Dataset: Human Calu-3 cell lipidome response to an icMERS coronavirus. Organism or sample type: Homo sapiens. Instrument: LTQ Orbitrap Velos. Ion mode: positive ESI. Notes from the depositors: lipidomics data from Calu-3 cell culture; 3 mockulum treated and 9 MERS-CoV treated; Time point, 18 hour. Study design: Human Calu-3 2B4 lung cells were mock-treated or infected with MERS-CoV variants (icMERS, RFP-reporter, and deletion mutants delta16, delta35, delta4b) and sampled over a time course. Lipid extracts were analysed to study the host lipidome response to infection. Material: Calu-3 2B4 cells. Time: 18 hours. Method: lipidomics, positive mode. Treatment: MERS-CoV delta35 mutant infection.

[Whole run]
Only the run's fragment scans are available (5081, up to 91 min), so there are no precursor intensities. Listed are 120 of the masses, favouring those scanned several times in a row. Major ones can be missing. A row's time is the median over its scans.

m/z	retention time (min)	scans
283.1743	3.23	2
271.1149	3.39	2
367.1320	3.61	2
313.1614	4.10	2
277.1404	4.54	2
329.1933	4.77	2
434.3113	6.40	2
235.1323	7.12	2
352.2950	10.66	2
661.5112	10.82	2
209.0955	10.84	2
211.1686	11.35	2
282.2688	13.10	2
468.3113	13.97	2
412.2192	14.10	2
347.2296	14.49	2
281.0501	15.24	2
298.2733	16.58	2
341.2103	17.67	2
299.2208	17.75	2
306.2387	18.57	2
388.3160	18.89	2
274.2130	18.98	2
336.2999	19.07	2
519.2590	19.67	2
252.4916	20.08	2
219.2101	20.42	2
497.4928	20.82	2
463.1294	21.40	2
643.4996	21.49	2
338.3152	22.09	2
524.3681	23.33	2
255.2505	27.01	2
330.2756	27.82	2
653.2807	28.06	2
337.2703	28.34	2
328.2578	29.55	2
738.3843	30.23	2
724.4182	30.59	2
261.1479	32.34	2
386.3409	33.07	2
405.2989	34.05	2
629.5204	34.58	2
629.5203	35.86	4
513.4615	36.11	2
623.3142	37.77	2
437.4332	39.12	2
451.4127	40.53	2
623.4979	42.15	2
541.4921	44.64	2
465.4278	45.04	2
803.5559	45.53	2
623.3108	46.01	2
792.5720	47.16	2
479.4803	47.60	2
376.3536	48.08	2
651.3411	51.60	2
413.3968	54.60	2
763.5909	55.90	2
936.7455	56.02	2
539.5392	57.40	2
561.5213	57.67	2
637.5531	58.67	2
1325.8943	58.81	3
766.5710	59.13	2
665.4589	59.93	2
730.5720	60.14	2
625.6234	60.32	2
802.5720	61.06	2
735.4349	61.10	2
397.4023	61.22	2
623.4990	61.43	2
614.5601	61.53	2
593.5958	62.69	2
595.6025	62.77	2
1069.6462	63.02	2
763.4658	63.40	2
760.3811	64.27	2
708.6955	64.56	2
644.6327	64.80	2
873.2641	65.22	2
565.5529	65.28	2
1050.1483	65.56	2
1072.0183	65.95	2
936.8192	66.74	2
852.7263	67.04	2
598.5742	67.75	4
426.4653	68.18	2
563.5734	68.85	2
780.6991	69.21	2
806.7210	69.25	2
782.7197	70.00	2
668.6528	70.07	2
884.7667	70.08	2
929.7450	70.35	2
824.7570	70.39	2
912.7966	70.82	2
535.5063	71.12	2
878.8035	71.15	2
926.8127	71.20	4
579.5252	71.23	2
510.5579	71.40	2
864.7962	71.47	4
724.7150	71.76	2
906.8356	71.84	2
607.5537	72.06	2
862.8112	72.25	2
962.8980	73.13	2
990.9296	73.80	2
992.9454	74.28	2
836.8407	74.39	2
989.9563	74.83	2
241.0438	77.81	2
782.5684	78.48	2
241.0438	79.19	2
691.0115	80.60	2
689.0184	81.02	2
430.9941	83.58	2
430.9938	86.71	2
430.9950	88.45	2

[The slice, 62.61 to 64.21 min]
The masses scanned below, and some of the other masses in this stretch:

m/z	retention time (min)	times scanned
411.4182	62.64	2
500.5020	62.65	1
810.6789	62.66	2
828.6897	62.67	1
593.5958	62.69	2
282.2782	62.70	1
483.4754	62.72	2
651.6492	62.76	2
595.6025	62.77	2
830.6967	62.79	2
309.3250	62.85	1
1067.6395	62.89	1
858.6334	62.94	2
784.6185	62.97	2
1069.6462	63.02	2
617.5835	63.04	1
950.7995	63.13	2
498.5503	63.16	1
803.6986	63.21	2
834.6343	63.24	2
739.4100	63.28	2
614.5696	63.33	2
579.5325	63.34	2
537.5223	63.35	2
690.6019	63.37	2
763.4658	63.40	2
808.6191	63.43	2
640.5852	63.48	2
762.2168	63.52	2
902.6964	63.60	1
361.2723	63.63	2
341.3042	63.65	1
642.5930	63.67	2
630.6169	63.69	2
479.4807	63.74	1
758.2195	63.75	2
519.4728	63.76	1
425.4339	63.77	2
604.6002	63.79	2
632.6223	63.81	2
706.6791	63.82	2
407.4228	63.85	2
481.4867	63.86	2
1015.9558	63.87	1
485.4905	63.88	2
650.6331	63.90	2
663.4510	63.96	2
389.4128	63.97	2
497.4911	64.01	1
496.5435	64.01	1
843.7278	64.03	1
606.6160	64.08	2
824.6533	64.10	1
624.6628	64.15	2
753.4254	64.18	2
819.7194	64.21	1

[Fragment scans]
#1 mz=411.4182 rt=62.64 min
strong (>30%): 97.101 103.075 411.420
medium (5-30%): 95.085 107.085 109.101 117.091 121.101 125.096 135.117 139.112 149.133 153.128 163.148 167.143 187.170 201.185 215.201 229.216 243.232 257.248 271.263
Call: Ion formula C27H55O2+; adduct and structure open. Estimated probability 0.91. Class: Fatty Acyls.
Peaks: 95.085 C7H11+; 97.101 C7H13+; 103.075 C5H11O2+; 107.085 C8H11+; 109.101 C8H13+; 117.091 C6H13O2+; 121.101 C9H13+; 125.096 C8H13O+; 135.117 C10H15+; 139.112 C9H15O+; 149.133 C11H17+; 153.128 C10H17O+; 163.148 C12H19+; 167.143 C11H19O+; 187.170 C11H23O2+; 201.185 C12H25O2+; 215.201 C13H27O2+; 229.216 C14H29O2+; 243.232 C15H31O2+; 257.248 C16H33O2+; 271.263 C17H35O2+; 411.420 C27H55O2+ precursor

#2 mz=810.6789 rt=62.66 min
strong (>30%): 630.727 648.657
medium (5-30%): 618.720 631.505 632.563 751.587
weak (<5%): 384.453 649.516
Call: Ion formula probably C48H92NO8+. Some main peaks are unassigned, so the spectrum may be mixed.

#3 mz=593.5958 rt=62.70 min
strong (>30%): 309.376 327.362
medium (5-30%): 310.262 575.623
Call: Ion formula probably C38H77N2O2+. This scan alone may not settle the call. Some main peaks are unassigned, so the spectrum may be mixed.

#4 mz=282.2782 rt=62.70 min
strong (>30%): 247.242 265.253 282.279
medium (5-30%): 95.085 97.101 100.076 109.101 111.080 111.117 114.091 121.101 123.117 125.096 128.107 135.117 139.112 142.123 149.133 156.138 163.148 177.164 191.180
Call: [M+H]+ of FA 18:1 amide, C18H35NO; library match, given at the level the spectrum supports. Class: fatty acid amide.
Peaks: 95.085 C7H11+; 97.101 C7H13+; 100.076 C5H10NO+; 109.101 C8H13+; 111.080 C7H11O+; 111.117 C8H15+; 114.091 C6H12NO+; 121.101 C9H13+; 123.117 C9H15+; 125.096 C8H13O+; 128.107 C7H14NO+; 135.117 C10H15+; 139.112 C9H15O+; 142.123 C8H16NO+; 149.133 C11H17+; 156.138 C9H18NO+; 247.242 C18H31+; 265.253 C18H33O+; 282.279 C18H36NO+ precursor

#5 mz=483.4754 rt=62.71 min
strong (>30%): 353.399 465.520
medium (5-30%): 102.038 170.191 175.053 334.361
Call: Ion formula probably C31H63O3+. This scan alone may not settle the call.

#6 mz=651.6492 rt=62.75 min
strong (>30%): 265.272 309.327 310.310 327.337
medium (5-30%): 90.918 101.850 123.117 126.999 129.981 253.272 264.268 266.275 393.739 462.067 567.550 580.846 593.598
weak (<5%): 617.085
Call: Likely inorganic or metal-containing ion. This scan alone may not settle the call. Estimated probability 0.78.

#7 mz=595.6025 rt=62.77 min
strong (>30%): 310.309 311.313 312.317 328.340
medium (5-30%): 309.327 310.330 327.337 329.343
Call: Ion formula probably C38H77N2O2+. The selected precursor is its M+2 isotope peak.

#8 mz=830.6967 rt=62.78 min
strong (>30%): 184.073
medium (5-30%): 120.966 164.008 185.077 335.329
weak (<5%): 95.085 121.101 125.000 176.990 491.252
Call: Level 3: PC O-40:1 | C48H96NO7P | [M+H]+.
Peaks: 125.000 C2H6O4P+; 184.073 C5H15NO4P+

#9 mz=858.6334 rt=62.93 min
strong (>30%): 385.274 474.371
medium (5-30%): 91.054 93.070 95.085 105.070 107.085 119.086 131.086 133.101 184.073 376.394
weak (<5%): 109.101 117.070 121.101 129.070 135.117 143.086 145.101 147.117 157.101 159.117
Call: Ion formula C51H89NO7P+; adduct and structure open. Estimated probability 0.98. Class: Glycerophospholipids.
Peaks: 91.054 C7H7+; 93.070 C7H9+; 95.085 C7H11+; 105.070 C8H9+; 107.085 C8H11+; 117.070 C9H9+; 119.086 C9H11+; 121.101 C9H13+; 131.086 C10H11+; 133.101 C10H13+; 145.101 C11H13+; 184.073 C5H15NO4P+; 376.394 C26H50N+; 385.274 C25H37O3+; 474.371 C26H53NO4P+

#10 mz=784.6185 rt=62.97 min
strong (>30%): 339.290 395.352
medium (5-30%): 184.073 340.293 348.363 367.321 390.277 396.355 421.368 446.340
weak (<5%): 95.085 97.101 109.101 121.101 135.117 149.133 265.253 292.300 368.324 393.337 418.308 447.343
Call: [M+H]+ of PE O-40:3, C45H86NO7P. Estimated probability 0.99.
Peaks: 95.085 C7H11+; 184.073 C5H15NO4P+; 339.290 C21H39O3+; 348.363 C24H46N+; 367.321 C23H43O3+; 390.277 C20H41NO4P+; 395.352 C25H47O3+; 421.368 C27H49O3+; 446.340 C24H49NO4P+

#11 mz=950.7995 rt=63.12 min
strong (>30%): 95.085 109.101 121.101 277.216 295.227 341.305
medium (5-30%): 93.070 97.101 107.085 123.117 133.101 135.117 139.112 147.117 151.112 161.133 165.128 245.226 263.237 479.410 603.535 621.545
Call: Ion formula probably C57H108NO9+.
Peaks: 93.070 C7H9+; 95.085 C7H11+; 97.101 C7H13+; 107.085 C8H11+; 109.101 C8H13+; 121.101 C9H13+; 123.117 C9H15+; 133.101 C10H13+; 135.117 C10H15+; 139.112 C9H15O+; 147.117 C11H15+; 151.112 C10H15O+; 161.133 C12H17+; 165.128 C11H17O+; 245.226 C18H29+; 263.237 C18H31O+; 277.216 C18H29O2+; 295.227 C18H31O3+; 341.305 C21H41O3+; 479.410 C30H55O4+; 603.535 C39H71O4+; 621.545 C39H73O5+

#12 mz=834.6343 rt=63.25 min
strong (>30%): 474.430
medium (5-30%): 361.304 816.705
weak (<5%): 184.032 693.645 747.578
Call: Ion formula probably C49H89NO7P+. Estimated probability 0.50.
Peaks: 474.430 C31H56NO2+

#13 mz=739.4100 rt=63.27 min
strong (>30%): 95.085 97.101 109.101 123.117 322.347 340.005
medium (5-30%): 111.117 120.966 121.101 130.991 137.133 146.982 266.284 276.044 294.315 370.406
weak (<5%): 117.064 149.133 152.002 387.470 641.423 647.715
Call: Low-mass fragments fit 137.133 C10H17+, 123.117 C9H15+, 121.101 C9H13+, 111.117 C8H15+, 109.101 C8H13+, 97.101 C7H13+, 95.085 C7H11+. Formula candidates: C36H59N4O12+, score 0.10.

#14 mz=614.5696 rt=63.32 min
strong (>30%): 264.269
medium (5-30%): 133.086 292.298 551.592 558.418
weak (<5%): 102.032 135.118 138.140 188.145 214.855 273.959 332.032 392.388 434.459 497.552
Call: Ion formula C37H76NO5+; adduct and structure open. Estimated probability 0.92. Class: Glycerolipids. This scan alone may not settle the call.
Peaks: 264.269 C18H34N+

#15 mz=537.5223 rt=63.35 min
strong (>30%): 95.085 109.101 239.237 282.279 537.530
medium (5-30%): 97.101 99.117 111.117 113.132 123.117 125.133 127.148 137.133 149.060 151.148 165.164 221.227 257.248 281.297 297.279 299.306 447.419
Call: Low-mass fragments fit 165.164 C12H21+, 151.148 C11H19+, 137.133 C10H17+, 127.148 C9H19+, 125.133 C9H17+, 123.117 C9H15+, 113.132 C8H17+, 111.117 C8H15+, 109.101 C8H13+, 99.117 C7H15+, 97.101 C7H13+, 95.085 C7H11+.

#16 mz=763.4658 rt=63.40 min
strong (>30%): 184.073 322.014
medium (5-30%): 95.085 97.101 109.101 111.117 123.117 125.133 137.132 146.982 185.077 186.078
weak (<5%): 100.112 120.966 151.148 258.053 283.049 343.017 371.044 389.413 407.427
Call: Low-mass fragments fit 137.132 C10H17+, 125.133 C9H17+, 123.117 C9H15+, 111.117 C8H15+, 109.101 C8H13+, 97.101 C7H13+, 95.085 C7H11+.

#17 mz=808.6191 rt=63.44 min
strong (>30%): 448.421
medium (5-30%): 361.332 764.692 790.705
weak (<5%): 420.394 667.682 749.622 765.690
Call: Ion formula C47H87NO7P+; adduct and structure open. This scan alone may not settle the call. Estimated probability 0.97.
Peaks: 361.332 C21H45O4+

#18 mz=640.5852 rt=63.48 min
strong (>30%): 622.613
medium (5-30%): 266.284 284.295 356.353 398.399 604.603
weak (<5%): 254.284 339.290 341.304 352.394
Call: Ion formula C39H78NO5+; adduct and structure open. Some main peaks are unassigned, so the spectrum may be mixed.

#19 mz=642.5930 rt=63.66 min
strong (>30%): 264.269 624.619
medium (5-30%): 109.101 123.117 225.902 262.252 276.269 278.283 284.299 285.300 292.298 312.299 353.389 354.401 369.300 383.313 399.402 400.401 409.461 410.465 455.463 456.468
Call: Low-mass fragments fit 123.117 C9H15+, 109.101 C8H13+.

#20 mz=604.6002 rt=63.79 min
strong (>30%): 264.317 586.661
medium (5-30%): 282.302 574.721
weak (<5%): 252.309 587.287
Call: Ion formula C40H78NO2+; adduct and structure open. This scan alone may not settle the call. Some main peaks are unassigned, so the spectrum may be mixed.

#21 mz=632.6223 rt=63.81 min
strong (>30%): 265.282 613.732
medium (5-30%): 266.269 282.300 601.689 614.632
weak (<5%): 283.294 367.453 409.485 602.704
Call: Ion formula probably C42H80NO2+. The selected precursor is its M+2 isotope peak.

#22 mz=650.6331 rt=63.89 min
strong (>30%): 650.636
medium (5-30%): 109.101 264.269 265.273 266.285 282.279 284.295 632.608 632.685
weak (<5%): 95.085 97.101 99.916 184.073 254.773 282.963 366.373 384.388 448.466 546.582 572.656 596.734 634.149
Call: Ion formula probably C42H82NO3+. The selected precursor is its M+2 isotope peak. Estimated probability 0.79.

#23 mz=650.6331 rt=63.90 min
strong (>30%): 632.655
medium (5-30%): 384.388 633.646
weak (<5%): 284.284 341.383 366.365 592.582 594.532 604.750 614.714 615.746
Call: Ion formula probably C42H82NO3+. The selected precursor is its M+2 isotope peak.

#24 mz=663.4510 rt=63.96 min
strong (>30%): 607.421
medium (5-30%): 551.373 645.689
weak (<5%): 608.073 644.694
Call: Ion formula C42H64O4P+; adduct and structure open. This scan alone may not settle the call. Some main peaks are unassigned, so the spectrum may be mixed.

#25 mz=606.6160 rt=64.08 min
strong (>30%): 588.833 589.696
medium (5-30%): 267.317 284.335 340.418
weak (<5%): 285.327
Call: Ion formula C40H80NO2+; adduct and structure open. This scan alone may not settle the call. Some main peaks are unassigned, so the spectrum may be mixed.

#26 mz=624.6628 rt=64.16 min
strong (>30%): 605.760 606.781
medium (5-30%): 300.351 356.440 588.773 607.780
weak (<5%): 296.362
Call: Likely inorganic or metal-containing ion. Estimated probability 0.80.

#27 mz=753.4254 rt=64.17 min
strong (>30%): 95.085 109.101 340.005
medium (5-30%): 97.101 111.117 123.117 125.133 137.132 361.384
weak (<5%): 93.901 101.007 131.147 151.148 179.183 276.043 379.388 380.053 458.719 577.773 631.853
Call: Low-mass fragments fit 137.132 C10H17+, 125.133 C9H17+, 123.117 C9H15+, 111.117 C8H15+, 109.101 C8H13+, 97.101 C7H13+, 95.085 C7H11+.

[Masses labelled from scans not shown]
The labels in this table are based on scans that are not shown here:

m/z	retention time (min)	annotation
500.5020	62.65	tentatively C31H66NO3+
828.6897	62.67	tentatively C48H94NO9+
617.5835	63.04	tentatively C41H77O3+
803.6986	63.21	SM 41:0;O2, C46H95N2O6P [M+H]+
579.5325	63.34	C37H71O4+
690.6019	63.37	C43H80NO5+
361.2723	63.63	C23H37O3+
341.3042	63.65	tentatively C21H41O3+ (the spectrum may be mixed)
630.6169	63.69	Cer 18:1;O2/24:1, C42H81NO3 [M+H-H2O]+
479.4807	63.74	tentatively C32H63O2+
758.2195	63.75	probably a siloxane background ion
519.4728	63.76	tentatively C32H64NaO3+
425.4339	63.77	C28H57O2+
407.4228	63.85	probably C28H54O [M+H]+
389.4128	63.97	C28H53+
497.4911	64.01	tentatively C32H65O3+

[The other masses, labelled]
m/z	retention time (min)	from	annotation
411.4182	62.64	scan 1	C27H55O2+
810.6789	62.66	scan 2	tentatively C48H92NO8+ (the spectrum may be mixed)
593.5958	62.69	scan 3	tentatively C38H77N2O2+ (the spectrum may be mixed)
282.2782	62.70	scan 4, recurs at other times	putatively FA 18:1 amide, C18H35NO [M+H]+, usually a lab contaminant (perhaps background, or a peak's tail)
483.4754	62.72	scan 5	tentatively C31H63O3+
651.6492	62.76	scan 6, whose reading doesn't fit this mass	unknown
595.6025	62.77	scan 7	perhaps an isotope peak of C38H77N2O2+
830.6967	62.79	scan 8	PC O-40:1, C48H96NO7P [M+H]+
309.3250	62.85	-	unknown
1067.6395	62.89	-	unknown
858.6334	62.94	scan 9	C51H89NO7P+
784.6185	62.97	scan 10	PE O-40:3, C45H86NO7P [M+H]+
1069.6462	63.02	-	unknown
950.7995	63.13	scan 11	tentatively C57H108NO9+
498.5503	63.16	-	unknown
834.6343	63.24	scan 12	tentatively C49H89NO7P+
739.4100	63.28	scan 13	unknown
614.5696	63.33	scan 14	probably C37H76NO5+
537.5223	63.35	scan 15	unknown
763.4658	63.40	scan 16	unknown
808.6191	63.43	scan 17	probably C47H87NO7P+
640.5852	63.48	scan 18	probably C39H78NO5+ (the spectrum may be mixed)
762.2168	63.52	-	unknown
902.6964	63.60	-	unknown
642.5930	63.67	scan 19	unknown
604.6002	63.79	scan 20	probably C40H78NO2+ (the spectrum may be mixed)
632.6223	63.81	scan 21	perhaps an isotope peak of C42H80NO2+
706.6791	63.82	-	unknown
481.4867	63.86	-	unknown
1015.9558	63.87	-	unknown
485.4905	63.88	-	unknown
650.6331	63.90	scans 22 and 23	perhaps an isotope peak of C42H82NO3+
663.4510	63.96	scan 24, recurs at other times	probably C42H64O4P+ (the spectrum may be mixed) (perhaps background, or a peak's tail)
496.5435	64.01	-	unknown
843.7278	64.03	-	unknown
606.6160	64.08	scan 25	probably C40H80NO2+ (the spectrum may be mixed)
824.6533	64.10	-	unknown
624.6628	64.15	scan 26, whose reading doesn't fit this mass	unknown
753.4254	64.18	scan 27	unknown
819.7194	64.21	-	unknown